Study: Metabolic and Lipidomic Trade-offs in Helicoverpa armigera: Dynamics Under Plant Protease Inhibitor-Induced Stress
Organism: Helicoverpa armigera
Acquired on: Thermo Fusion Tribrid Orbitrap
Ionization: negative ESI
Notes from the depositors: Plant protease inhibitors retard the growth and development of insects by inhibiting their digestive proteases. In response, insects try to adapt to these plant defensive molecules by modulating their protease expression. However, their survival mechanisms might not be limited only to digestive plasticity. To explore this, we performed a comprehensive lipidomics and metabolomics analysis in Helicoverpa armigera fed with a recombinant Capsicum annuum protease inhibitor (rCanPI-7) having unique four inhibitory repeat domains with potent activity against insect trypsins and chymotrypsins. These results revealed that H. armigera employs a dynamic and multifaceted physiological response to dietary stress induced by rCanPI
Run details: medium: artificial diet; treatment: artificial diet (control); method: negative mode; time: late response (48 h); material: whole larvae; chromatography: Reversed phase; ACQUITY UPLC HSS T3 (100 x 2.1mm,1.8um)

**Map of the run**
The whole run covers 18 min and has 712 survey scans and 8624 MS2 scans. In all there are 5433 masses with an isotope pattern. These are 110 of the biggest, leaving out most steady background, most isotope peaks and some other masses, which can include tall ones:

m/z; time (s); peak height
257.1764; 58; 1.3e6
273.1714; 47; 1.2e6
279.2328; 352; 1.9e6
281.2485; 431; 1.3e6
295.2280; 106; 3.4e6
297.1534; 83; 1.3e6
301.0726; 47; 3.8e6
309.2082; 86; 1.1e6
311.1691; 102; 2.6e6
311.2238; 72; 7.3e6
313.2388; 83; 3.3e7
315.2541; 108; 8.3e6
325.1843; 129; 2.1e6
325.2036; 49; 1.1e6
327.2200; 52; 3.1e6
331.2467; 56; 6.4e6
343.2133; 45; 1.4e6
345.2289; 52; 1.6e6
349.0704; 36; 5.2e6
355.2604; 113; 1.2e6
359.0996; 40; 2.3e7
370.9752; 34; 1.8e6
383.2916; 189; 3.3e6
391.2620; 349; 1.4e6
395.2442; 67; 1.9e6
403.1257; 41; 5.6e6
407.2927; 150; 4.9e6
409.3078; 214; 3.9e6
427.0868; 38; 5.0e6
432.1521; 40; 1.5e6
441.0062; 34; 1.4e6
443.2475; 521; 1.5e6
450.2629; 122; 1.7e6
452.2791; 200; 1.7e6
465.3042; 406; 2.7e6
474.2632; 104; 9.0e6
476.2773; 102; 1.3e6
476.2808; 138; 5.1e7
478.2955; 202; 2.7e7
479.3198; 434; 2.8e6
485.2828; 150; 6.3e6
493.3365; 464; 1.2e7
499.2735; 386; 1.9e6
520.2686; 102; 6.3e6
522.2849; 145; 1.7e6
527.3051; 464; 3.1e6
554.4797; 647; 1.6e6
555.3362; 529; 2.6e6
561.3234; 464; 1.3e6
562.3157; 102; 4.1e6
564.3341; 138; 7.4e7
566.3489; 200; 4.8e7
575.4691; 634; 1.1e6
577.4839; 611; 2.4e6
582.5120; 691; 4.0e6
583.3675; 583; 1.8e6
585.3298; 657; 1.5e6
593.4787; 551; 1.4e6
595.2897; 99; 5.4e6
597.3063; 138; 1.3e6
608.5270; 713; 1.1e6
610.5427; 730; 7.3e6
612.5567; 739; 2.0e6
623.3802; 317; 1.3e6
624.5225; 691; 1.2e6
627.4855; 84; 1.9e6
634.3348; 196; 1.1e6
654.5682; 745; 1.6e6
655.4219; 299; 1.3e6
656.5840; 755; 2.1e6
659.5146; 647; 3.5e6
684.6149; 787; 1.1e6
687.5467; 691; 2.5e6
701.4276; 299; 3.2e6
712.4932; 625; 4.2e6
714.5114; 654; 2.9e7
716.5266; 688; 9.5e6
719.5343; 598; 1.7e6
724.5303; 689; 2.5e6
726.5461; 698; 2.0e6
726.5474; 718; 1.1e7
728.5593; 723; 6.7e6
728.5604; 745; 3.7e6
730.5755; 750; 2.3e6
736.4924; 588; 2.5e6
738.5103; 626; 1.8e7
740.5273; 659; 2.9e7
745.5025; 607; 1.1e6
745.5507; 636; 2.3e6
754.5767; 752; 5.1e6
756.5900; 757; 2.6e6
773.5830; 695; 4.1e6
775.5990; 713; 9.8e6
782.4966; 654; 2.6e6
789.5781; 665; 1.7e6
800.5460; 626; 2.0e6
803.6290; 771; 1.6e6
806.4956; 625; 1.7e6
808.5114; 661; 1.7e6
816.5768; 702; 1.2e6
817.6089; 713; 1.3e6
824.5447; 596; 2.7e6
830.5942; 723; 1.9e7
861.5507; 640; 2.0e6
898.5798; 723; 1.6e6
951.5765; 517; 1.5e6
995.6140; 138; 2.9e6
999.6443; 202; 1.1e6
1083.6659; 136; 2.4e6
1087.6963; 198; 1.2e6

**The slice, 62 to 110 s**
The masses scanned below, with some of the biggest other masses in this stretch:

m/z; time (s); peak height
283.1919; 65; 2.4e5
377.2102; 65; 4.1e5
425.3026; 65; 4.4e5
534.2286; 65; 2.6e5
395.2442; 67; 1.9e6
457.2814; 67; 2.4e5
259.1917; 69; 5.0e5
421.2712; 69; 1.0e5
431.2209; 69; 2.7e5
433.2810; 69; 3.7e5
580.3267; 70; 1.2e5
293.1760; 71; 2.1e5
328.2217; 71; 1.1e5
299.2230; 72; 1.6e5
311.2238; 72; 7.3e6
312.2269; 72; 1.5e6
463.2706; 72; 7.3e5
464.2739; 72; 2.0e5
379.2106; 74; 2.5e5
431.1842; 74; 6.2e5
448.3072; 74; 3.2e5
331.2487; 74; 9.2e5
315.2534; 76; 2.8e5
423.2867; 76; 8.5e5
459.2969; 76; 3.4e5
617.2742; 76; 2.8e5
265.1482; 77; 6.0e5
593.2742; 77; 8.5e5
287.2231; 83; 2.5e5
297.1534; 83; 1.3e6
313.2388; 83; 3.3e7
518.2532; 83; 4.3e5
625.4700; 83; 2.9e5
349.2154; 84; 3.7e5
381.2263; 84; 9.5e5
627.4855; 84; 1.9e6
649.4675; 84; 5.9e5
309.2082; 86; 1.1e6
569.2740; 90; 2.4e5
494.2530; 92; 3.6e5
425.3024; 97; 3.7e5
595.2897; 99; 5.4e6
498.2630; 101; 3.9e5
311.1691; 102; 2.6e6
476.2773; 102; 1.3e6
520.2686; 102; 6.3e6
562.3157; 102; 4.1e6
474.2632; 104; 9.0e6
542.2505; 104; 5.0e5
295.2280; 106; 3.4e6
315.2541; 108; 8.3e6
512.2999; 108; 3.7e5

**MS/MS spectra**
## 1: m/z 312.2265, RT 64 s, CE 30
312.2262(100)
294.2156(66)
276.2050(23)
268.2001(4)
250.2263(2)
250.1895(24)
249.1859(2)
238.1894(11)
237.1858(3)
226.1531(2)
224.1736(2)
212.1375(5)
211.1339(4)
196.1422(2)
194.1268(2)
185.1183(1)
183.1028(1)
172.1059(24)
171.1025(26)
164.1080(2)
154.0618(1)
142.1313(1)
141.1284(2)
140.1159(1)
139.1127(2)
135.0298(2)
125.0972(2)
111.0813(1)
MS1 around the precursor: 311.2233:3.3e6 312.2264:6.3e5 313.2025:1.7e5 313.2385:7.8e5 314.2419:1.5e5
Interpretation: Ion formula C18H31O4-; adduct and structure open. The selected precursor is its M+1 isotope peak.

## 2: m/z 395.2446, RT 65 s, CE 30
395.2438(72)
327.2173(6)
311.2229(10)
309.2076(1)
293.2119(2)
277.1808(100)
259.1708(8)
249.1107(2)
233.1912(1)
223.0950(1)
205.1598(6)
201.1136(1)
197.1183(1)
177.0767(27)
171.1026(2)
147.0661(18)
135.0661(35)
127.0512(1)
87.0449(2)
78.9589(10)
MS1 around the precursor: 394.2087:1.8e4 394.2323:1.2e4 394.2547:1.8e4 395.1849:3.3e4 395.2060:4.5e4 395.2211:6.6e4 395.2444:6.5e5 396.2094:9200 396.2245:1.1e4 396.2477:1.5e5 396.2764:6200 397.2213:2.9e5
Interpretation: [M-H]- of C22H36O6; best candidate, uncertain: CC(C)(C)c1cc(CCC(=O)OCC(CO)(CO)CO)cc(C(C)(C)C)c1O. Estimated probability 0.67.
Assigned peaks: 135.0661 C5H11O4- | 147.0661 C6H11O4- | 177.0767 C7H13O5- | 205.1598 C14H21O- | 259.1708 C17H23O2- | 277.1808 C17H25O3- | 311.2229 C18H31O4- (loss of C4H4O2) | 327.2173 C18H31O5- (loss of C4H4O) | 395.2438 C22H35O6- precursor
Candidates for C22H36O6 [M-H]-, with the chance of each: CC(C)(C)c1cc(CCC(=O)OCC(CO)(CO)CO)cc(C(C)(C)C)c1O 0.67 | none of these 0.33

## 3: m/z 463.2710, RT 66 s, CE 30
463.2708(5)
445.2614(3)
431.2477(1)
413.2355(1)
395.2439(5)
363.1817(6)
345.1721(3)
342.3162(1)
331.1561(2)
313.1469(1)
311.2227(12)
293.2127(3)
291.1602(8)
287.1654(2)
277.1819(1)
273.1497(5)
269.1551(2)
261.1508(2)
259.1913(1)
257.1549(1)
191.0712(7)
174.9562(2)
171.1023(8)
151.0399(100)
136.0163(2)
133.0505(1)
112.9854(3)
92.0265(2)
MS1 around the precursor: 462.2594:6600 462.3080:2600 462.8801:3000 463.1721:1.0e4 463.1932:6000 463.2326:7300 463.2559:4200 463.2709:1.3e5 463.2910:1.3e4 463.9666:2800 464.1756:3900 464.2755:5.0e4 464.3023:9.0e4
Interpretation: Ion C26H39O7-, likely [M-H]- of C26H40O7; structure open. Estimated probability 0.82.
Assigned peaks: 151.0399 C8H7O3- | 171.1023 C9H15O3- | 191.0712 C11H11O3- | 273.1497 C17H21O3- | 291.1602 C17H23O4- | 311.2227 C18H31O4- | 363.1817 C20H27O6- | 395.2439 C22H35O6- (loss of C4H4O) | 463.2708 C26H39O7- precursor

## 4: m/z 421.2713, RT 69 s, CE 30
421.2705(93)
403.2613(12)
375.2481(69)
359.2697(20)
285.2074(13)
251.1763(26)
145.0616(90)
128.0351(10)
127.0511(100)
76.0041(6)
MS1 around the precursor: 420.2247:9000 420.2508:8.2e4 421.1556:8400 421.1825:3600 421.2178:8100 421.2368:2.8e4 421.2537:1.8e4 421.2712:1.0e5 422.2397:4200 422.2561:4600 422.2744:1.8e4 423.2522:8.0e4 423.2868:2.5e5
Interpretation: Ion C23H37N2O5-, likely [M-H]- of C23H38N2O5; structure open. Estimated probability 0.96. Class: Carboxylic acids and derivatives.
Assigned peaks: 76.0041 CH2NO3- | 127.0511 C5H7N2O2- | 128.0351 C5H6NO3- | 145.0616 C5H9N2O3- | 251.1763 C14H23N2O2- | 285.2074 C16H29O4- | 359.2697 C22H35N2O2- (loss of CH2O3) | 403.2613 C23H35N2O4- (loss of H2O) | 421.2705 C23H37N2O5- precursor

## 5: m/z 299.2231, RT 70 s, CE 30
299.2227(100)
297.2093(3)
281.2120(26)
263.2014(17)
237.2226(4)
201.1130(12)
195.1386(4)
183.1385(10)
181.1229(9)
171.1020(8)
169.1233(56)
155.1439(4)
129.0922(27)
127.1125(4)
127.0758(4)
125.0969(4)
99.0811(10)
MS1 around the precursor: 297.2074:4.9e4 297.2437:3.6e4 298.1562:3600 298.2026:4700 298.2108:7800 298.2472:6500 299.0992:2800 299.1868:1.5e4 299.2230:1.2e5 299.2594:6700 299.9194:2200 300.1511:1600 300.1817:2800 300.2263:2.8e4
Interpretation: Tentatively the lipid FA 17:1;O2 (C17H32O4, [M-H]-). Estimated probability 0.68.
Assigned peaks: 99.0811 C6H11O- | 125.0969 C8H13O- | 127.0758 C7H11O2- | 127.1125 C8H15O- | 129.0922 C7H13O2- | 155.1439 C10H19O- | 169.1233 C10H17O2- | 171.1020 C9H15O3- | 181.1229 C11H17O2- | 183.1385 C11H19O2- | 195.1386 C12H19O2- | 201.1130 C10H17O4- (loss of C7H14) | 237.2226 C16H29O- (loss of CH2O3) | 263.2014 C17H27O2- (loss of 2 H2O) | 281.2120 C17H29O3- (loss of H2O) | 299.2227 C17H31O4- precursor

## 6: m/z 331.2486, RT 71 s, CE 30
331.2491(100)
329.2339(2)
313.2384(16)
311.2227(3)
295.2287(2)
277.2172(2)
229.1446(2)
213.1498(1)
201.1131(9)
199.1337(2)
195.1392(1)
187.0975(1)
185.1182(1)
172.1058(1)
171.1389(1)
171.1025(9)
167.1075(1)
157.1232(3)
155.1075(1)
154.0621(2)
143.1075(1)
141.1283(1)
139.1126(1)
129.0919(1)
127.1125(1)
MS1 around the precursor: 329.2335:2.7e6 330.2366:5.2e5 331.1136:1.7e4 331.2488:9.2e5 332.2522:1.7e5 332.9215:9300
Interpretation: Ion formula C18H35O5-; adduct and structure open. Estimated probability 1.00. Class: Fatty Acyls.
Assigned peaks: 127.1125 C8H15O- | 129.0919 C7H13O2- | 139.1126 C9H15O- | 141.1283 C9H17O- | 143.1075 C8H15O2- | 155.1075 C9H15O2- | 157.1232 C9H17O2- | 167.1075 C10H15O2- | 171.1025 C9H15O3- | 171.1389 C10H19O2- | 185.1182 C10H17O3- | 199.1337 C11H19O3- | 201.1131 C10H17O4- | 213.1498 C12H21O3- | 229.1446 C12H21O4- | 277.2172 C18H29O2- (loss of 3 H2O) | 295.2287 C18H31O3- (loss of 2 H2O) | 313.2384 C18H33O4- (loss of H2O) | 331.2491 C18H35O5- precursor

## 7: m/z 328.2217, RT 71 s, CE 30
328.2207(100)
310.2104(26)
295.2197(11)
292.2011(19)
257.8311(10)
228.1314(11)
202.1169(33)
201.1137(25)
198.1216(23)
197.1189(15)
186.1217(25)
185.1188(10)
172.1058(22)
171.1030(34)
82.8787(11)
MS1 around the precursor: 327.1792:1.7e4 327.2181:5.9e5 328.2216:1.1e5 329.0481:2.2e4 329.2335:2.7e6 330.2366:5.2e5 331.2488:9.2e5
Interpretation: Ion formula C18H31O5-; adduct and structure open. The selected precursor is its M+1 isotope peak.

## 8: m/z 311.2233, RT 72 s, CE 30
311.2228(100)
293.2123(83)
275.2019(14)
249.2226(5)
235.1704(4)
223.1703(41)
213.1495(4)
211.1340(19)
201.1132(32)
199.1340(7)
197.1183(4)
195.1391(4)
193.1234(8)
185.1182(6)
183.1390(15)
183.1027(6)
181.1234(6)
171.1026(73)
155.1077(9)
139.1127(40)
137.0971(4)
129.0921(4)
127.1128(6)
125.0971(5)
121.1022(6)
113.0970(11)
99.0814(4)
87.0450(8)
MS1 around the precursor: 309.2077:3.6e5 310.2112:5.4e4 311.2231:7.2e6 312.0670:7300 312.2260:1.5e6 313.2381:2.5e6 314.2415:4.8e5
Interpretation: Ion formula C18H31O4-; adduct and structure open. Estimated probability 1.00.
Assigned peaks: 87.0450 C4H7O2- | 99.0814 C6H11O- | 113.0970 C7H13O- | 121.1022 C9H13- | 125.0971 C8H13O- | 127.1128 C8H15O- | 129.0921 C7H13O2- | 137.0971 C9H13O- | 139.1127 C9H15O- | 155.1077 C9H15O2- | 171.1026 C9H15O3- | 181.1234 C11H17O2- | 183.1027 C10H15O3- | 183.1390 C11H19O2- | 185.1182 C10H17O3- | 193.1234 C12H17O2- | 195.1391 C12H19O2- | 197.1183 C11H17O3- | 199.1340 C11H19O3- | 201.1132 C10H17O4- | 211.1340 C12H19O3- | 213.1495 C12H21O3- (loss of C6H10O) | 223.1703 C14H23O2- (loss of C4H8O2) | 235.1704 C15H23O2- (loss of C3H8O2) | 249.2226 C17H29O- (loss of CH2O3) | 275.2019 C18H27O2- (loss of 2 H2O) | 293.2123 C18H29O3- (loss of H2O) | 311.2228 C18H31O4- precursor

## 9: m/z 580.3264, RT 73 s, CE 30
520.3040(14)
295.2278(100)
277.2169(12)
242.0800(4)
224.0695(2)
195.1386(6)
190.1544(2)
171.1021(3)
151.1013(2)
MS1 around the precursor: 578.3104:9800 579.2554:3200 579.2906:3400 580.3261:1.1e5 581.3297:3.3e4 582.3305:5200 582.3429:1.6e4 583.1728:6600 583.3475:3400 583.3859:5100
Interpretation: Tentatively the lipid LPC 18:2;O (C26H50NO8P, [M+HCOO]-). Estimated probability 0.95.
Assigned peaks: 195.1386 C12H19O2- | 242.0800 C7H17NO6P- | 277.2169 C18H29O2- | 295.2278 C18H31O3- | 520.3040 C25H47NO8P- (loss of C2H4O2)

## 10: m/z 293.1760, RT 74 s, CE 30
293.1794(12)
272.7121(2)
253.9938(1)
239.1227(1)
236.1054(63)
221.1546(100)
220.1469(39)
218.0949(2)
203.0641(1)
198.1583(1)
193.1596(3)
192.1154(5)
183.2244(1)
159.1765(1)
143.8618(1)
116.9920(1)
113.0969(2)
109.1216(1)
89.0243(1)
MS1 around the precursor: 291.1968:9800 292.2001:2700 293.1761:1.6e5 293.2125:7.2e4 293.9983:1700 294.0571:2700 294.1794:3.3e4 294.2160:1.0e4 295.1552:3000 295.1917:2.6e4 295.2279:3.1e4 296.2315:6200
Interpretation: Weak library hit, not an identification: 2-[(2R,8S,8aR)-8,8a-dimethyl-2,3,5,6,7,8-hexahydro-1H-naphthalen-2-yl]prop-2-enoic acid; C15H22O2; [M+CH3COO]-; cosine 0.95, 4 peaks. Candidate ion formulas, none certain: C17H25O4- 0.86.

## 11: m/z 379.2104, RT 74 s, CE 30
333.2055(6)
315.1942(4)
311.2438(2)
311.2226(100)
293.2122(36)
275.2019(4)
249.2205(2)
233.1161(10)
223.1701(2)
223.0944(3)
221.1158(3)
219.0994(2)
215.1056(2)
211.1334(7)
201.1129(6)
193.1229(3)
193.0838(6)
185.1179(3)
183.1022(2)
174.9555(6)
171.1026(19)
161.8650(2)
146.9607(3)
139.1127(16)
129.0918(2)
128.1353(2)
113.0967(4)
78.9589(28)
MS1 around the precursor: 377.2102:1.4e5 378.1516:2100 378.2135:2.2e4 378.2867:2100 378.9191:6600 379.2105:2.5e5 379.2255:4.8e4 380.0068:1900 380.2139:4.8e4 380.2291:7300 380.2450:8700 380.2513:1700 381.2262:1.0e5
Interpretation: Ion formula C19H32NaO6-; adduct and structure open. Another ion of the same compound would help confirm this. Estimated probability 0.98.
Assigned peaks: 139.1127 C9H15O- | 171.1026 C9H15O3- | 193.0838 C9H14NaO3- | 201.1129 C10H17O4- | 211.1334 C12H19O3- | 233.1161 C12H18NaO3- | 275.2019 C18H27O2- | 293.2122 C18H29O3- (loss of CH3NaO3) | 311.2226 C18H31O4- (loss of CHNaO2) | 333.2055 C18H30NaO4- (loss of CH2O2)

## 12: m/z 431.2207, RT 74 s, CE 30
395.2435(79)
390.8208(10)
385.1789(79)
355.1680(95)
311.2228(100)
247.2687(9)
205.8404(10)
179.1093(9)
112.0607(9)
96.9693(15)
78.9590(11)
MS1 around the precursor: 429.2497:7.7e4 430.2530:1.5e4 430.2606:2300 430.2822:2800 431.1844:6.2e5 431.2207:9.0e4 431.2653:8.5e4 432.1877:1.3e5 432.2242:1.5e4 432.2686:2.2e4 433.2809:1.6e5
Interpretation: Comes out with scan 2, and the two masses fit one molecule, C22H36O6, as [M-H]- there and [M+Cl]- here. [M+Cl]- of C22H36O6; best candidate, uncertain: CC(C)(C)c1cc(CCC(=O)OCC(CO)(CO)CO)cc(C(C)(C)C)c1O. Another ion of the same compound would help confirm this. Estimated probability 0.62. The spectrum may be mixed.
Assigned peaks: 78.9590 CClO2- | 96.9693 CH2ClO3- | 311.2228 C18H31O4- | 355.1680 C19H28ClO4- (loss of C3H8O2) | 385.1789 C20H30ClO5- (loss of C2H6O) | 395.2435 C22H35O6- (loss of HCl)

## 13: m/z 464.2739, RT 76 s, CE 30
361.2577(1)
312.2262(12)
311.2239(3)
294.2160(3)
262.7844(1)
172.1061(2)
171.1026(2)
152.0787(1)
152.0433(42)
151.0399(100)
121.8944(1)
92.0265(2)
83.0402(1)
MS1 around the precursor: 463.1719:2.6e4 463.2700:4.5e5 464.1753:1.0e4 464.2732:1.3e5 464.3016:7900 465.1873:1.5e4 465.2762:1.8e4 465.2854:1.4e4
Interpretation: Ion C26H39O7-, likely [M-H]- of C26H40O7; structure open. The selected precursor is its M+1 isotope peak. Estimated probability 0.80.

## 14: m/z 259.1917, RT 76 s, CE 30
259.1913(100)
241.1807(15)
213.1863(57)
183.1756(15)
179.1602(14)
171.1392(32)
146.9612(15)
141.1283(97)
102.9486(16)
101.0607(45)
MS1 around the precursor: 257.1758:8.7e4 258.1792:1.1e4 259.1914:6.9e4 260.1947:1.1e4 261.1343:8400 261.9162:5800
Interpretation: Ion formula C14H27O4-; adduct and structure open. Estimated probability 1.00. Class: Fatty Acyls.
Assigned peaks: 101.0607 C5H9O2- | 141.1283 C9H17O- | 171.1392 C10H19O2- (loss of C4H8O2) | 183.1756 C12H23O- (loss of C2H4O3) | 213.1863 C13H25O2- (loss of CH2O2) | 241.1807 C14H25O3- (loss of H2O) | 259.1913 C14H27O4- precursor

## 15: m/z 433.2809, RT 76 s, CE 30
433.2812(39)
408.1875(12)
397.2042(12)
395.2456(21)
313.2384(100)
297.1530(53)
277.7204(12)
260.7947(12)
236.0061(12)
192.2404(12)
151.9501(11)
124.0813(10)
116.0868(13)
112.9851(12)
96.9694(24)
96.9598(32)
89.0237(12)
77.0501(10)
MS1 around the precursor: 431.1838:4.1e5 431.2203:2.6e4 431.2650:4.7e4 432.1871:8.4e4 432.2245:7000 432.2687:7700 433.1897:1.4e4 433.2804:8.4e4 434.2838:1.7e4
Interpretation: Ion formula C22H41O8-; adduct and structure open. A better scan would help confirm this.

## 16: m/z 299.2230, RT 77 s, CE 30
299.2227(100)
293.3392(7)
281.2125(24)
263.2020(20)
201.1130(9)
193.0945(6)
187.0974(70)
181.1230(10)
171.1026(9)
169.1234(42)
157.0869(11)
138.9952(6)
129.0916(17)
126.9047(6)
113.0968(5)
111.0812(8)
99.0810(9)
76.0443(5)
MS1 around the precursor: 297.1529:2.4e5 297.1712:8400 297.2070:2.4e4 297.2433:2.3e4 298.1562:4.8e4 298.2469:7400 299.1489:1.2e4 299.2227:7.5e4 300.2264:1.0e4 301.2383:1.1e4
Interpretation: Tentatively the lipid FA 17:1;O2 (C17H32O4, [M-H]-). Estimated probability 0.55.
Assigned peaks: 99.0810 C6H11O- | 111.0812 C7H11O- | 113.0968 C7H13O- | 129.0916 C7H13O2- | 157.0869 C8H13O3- | 169.1234 C10H17O2- | 171.1026 C9H15O3- | 181.1230 C11H17O2- | 187.0974 C9H15O4- | 201.1130 C10H17O4- (loss of C7H14) | 263.2020 C17H27O2- (loss of 2 H2O) | 281.2125 C17H29O3- (loss of H2O) | 299.2227 C17H31O4- precursor

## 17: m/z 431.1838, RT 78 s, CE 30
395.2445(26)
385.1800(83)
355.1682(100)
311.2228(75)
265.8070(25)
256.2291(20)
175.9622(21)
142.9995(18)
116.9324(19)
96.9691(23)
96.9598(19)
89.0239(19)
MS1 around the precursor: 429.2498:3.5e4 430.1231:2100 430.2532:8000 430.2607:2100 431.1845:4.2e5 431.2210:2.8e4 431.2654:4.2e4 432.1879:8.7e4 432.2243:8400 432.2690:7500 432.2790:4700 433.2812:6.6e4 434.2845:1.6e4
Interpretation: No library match. Candidate ion formulas, none certain: C19H31N2O7S- 0.12.

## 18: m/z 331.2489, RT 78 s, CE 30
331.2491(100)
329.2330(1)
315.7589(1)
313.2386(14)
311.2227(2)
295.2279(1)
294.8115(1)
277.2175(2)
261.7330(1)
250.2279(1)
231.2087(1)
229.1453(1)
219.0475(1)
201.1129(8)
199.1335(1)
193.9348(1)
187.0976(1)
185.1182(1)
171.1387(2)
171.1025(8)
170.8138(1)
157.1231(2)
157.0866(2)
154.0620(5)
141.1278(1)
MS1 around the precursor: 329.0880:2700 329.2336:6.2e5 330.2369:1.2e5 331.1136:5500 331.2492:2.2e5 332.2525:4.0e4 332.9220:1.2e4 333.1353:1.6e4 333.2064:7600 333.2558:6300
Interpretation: Ion C18H35O5-, likely [M-H]- of C18H36O5; structure open. Estimated probability 0.96. Class: Fatty Acyls.
Assigned peaks: 141.1278 C9H17O- | 157.0866 C8H13O3- | 157.1231 C9H17O2- | 171.1025 C9H15O3- | 171.1387 C10H19O2- | 185.1182 C10H17O3- | 187.0976 C9H15O4- | 199.1335 C11H19O3- | 201.1129 C10H17O4- | 229.1453 C12H21O4- | 277.2175 C18H29O2- (loss of 3 H2O) | 295.2279 C18H31O3- (loss of 2 H2O) | 313.2386 C18H33O4- (loss of H2O) | 331.2491 C18H35O5- precursor

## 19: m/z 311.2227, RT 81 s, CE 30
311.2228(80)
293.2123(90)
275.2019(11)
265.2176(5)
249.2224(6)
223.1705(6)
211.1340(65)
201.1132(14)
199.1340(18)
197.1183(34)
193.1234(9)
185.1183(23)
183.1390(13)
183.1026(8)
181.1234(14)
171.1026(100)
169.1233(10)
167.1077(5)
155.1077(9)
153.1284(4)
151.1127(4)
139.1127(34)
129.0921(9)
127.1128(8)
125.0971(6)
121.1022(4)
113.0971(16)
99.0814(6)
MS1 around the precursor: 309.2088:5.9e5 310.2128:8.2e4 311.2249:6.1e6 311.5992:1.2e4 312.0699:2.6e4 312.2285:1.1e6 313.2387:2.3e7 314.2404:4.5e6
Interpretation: Ion formula C18H31O4-; adduct and structure open. Estimated probability 1.00.
Assigned peaks: 99.0814 C6H11O- | 113.0971 C7H13O- | 121.1022 C9H13- | 125.0971 C8H13O- | 127.1128 C8H15O- | 129.0921 C7H13O2- | 139.1127 C9H15O- | 151.1127 C10H15O- | 155.1077 C9H15O2- | 167.1077 C10H15O2- | 169.1233 C10H17O2- | 171.1026 C9H15O3- | 181.1234 C11H17O2- | 183.1026 C10H15O3- | 183.1390 C11H19O2- | 185.1183 C10H17O3- | 193.1234 C12H17O2- | 197.1183 C11H17O3- | 199.1340 C11H19O3- | 201.1132 C10H17O4- | 211.1340 C12H19O3- | 223.1705 C14H23O2- (loss of C4H8O2) | 249.2224 C17H29O- (loss of CH2O3) | 265.2176 C17H29O2- (loss of CH2O2) | 275.2019 C18H27O2- (loss of 2 H2O) | 293.2123 C18H29O3- (loss of H2O) | 311.2228 C18H31O4- precursor

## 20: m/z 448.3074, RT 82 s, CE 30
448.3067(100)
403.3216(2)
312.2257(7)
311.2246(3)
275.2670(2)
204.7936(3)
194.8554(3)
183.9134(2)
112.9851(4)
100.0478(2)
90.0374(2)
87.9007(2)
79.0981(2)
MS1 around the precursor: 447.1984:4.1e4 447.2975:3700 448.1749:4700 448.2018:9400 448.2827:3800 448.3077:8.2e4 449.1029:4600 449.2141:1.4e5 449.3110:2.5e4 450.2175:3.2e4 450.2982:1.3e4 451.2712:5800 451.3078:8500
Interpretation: Ion formula probably C26H42NO5-. A better scan would help confirm this.

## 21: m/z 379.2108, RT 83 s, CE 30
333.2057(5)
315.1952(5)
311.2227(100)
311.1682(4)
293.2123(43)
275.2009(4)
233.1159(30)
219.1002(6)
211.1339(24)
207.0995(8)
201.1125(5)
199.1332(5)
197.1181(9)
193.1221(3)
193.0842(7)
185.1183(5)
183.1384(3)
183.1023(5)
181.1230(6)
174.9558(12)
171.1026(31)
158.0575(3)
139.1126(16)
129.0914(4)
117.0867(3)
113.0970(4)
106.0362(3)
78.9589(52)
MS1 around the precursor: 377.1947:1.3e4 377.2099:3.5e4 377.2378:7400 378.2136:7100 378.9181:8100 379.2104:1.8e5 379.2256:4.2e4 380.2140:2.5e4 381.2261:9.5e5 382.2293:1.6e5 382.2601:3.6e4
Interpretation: Ion formula C19H32NaO6-; adduct and structure open. Another ion of the same compound would help confirm this. Estimated probability 0.98.
Assigned peaks: 139.1126 C9H15O- | 171.1026 C9H15O3- | 181.1230 C11H17O2- | 183.1023 C10H15O3- | 185.1183 C10H17O3- | 193.0842 C9H14NaO3- | 197.1181 C11H17O3- | 199.1332 C11H19O3- | 201.1125 C10H17O4- | 207.0995 C10H16NaO3- | 211.1339 C12H19O3- | 219.1002 C11H16NaO3- | 233.1159 C12H18NaO3- | 293.2123 C18H29O3- (loss of CH3NaO3) | 311.2227 C18H31O4- (loss of CHNaO2) | 315.1952 C18H28NaO3- (loss of CH2O2 + H2O) | 333.2057 C18H30NaO4- (loss of CH2O2)

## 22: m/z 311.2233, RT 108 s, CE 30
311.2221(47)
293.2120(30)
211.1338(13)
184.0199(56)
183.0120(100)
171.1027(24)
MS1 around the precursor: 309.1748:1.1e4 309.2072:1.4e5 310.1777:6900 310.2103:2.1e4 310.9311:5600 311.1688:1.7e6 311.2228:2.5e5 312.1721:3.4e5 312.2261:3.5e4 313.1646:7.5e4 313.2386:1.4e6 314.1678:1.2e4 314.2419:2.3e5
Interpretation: Ion formula C18H31O4-; adduct and structure open. May be an in-source fragment. The spectrum may be mixed.

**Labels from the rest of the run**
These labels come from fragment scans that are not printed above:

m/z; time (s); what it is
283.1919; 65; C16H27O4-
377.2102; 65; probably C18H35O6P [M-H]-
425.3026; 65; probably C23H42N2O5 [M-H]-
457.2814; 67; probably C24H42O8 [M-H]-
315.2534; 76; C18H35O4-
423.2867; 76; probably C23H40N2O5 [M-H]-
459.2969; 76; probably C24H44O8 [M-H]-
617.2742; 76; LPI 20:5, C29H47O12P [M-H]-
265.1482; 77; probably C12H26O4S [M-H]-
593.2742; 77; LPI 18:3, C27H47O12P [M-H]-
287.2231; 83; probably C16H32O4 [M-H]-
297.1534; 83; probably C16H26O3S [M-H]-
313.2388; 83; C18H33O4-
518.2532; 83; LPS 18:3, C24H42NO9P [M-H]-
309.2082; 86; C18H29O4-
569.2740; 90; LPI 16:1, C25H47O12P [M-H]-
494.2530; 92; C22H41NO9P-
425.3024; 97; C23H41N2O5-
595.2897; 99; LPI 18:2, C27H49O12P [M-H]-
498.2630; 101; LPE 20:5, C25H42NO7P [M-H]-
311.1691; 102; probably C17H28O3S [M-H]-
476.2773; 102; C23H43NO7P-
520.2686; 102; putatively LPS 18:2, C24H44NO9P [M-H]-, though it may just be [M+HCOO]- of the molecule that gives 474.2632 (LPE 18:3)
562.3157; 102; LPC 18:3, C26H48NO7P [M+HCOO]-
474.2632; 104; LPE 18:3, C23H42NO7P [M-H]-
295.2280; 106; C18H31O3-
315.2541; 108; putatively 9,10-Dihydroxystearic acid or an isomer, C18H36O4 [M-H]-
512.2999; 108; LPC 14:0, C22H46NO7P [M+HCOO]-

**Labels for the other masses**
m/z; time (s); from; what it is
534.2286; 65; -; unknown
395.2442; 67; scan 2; tentatively CC(C)(C)c1cc(CCC(=O)OCC(CO)(CO)CO)cc(C(C)(C)C)c1O, C22H36O6 [M-H]-, usually a lab contaminant
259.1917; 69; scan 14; C14H27O4-
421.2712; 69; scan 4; probably C23H38N2O5 [M-H]-
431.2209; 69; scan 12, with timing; probably [M+Cl]- of the molecule that gives 395.2442 (C22H36O6), usually a lab contaminant
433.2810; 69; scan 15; probably C22H41O8-
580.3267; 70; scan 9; tentatively LPC 18:2;O, C26H50NO8P [M+HCOO]-
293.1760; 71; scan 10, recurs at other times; unknown (perhaps background, or a peak's tail)
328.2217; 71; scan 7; perhaps an isotope peak of C18H31O5-
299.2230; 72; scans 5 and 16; tentatively FA 17:1;O2, C17H32O4 [M-H]-
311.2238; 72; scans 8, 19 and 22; C18H31O4-
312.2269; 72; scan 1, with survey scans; probably an isotope peak of 311.2238
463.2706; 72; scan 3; probably C26H40O7 [M-H]-
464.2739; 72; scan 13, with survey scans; probably an isotope peak of 463.2706
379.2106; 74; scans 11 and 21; probably C19H32NaO6-
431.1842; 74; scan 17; unknown
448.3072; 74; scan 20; tentatively C26H42NO5-
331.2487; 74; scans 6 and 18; probably C18H36O5 [M-H]-
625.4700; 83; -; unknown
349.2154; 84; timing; probably [M+Cl]- of the molecule that gives 313.2388 (C18H34O4)
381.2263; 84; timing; probably [M-H+HCOONa]- of the molecule that gives 313.2388 (C18H34O4)
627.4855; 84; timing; probably [2M-H]- of the molecule that gives 313.2388 (C18H34O4)
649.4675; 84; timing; probably [2M+Na-2H]- of the molecule that gives 313.2388 (C18H34O4)
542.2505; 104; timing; probably [M-H+HCOONa]- of the molecule that gives 474.2632 (LPE 18:3)

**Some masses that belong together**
- At 67 s, 2 masses probably come from one molecule, tentatively CC(C)(C)c1cc(CCC(=O)OCC(CO)(CO)CO)cc(C(C)(C)C)c1O (C22H36O6), usually a lab contaminant: 395.2442 [M-H]- and 431.2209 [M+Cl]-.
- At 83 s, 5 masses probably come from one molecule, C18H34O4: 313.2388 [M-H]-, 349.2154 [M+Cl]-, 381.2263 [M-H+HCOONa]-, 627.4855 [2M-H]- and 649.4675 [2M+Na-2H]-.
- At 104 s, 2 masses probably come from one molecule, LPE 18:3 (C23H42NO7P): 474.2632 [M-H]- and 542.2505 [M-H+HCOONa]-.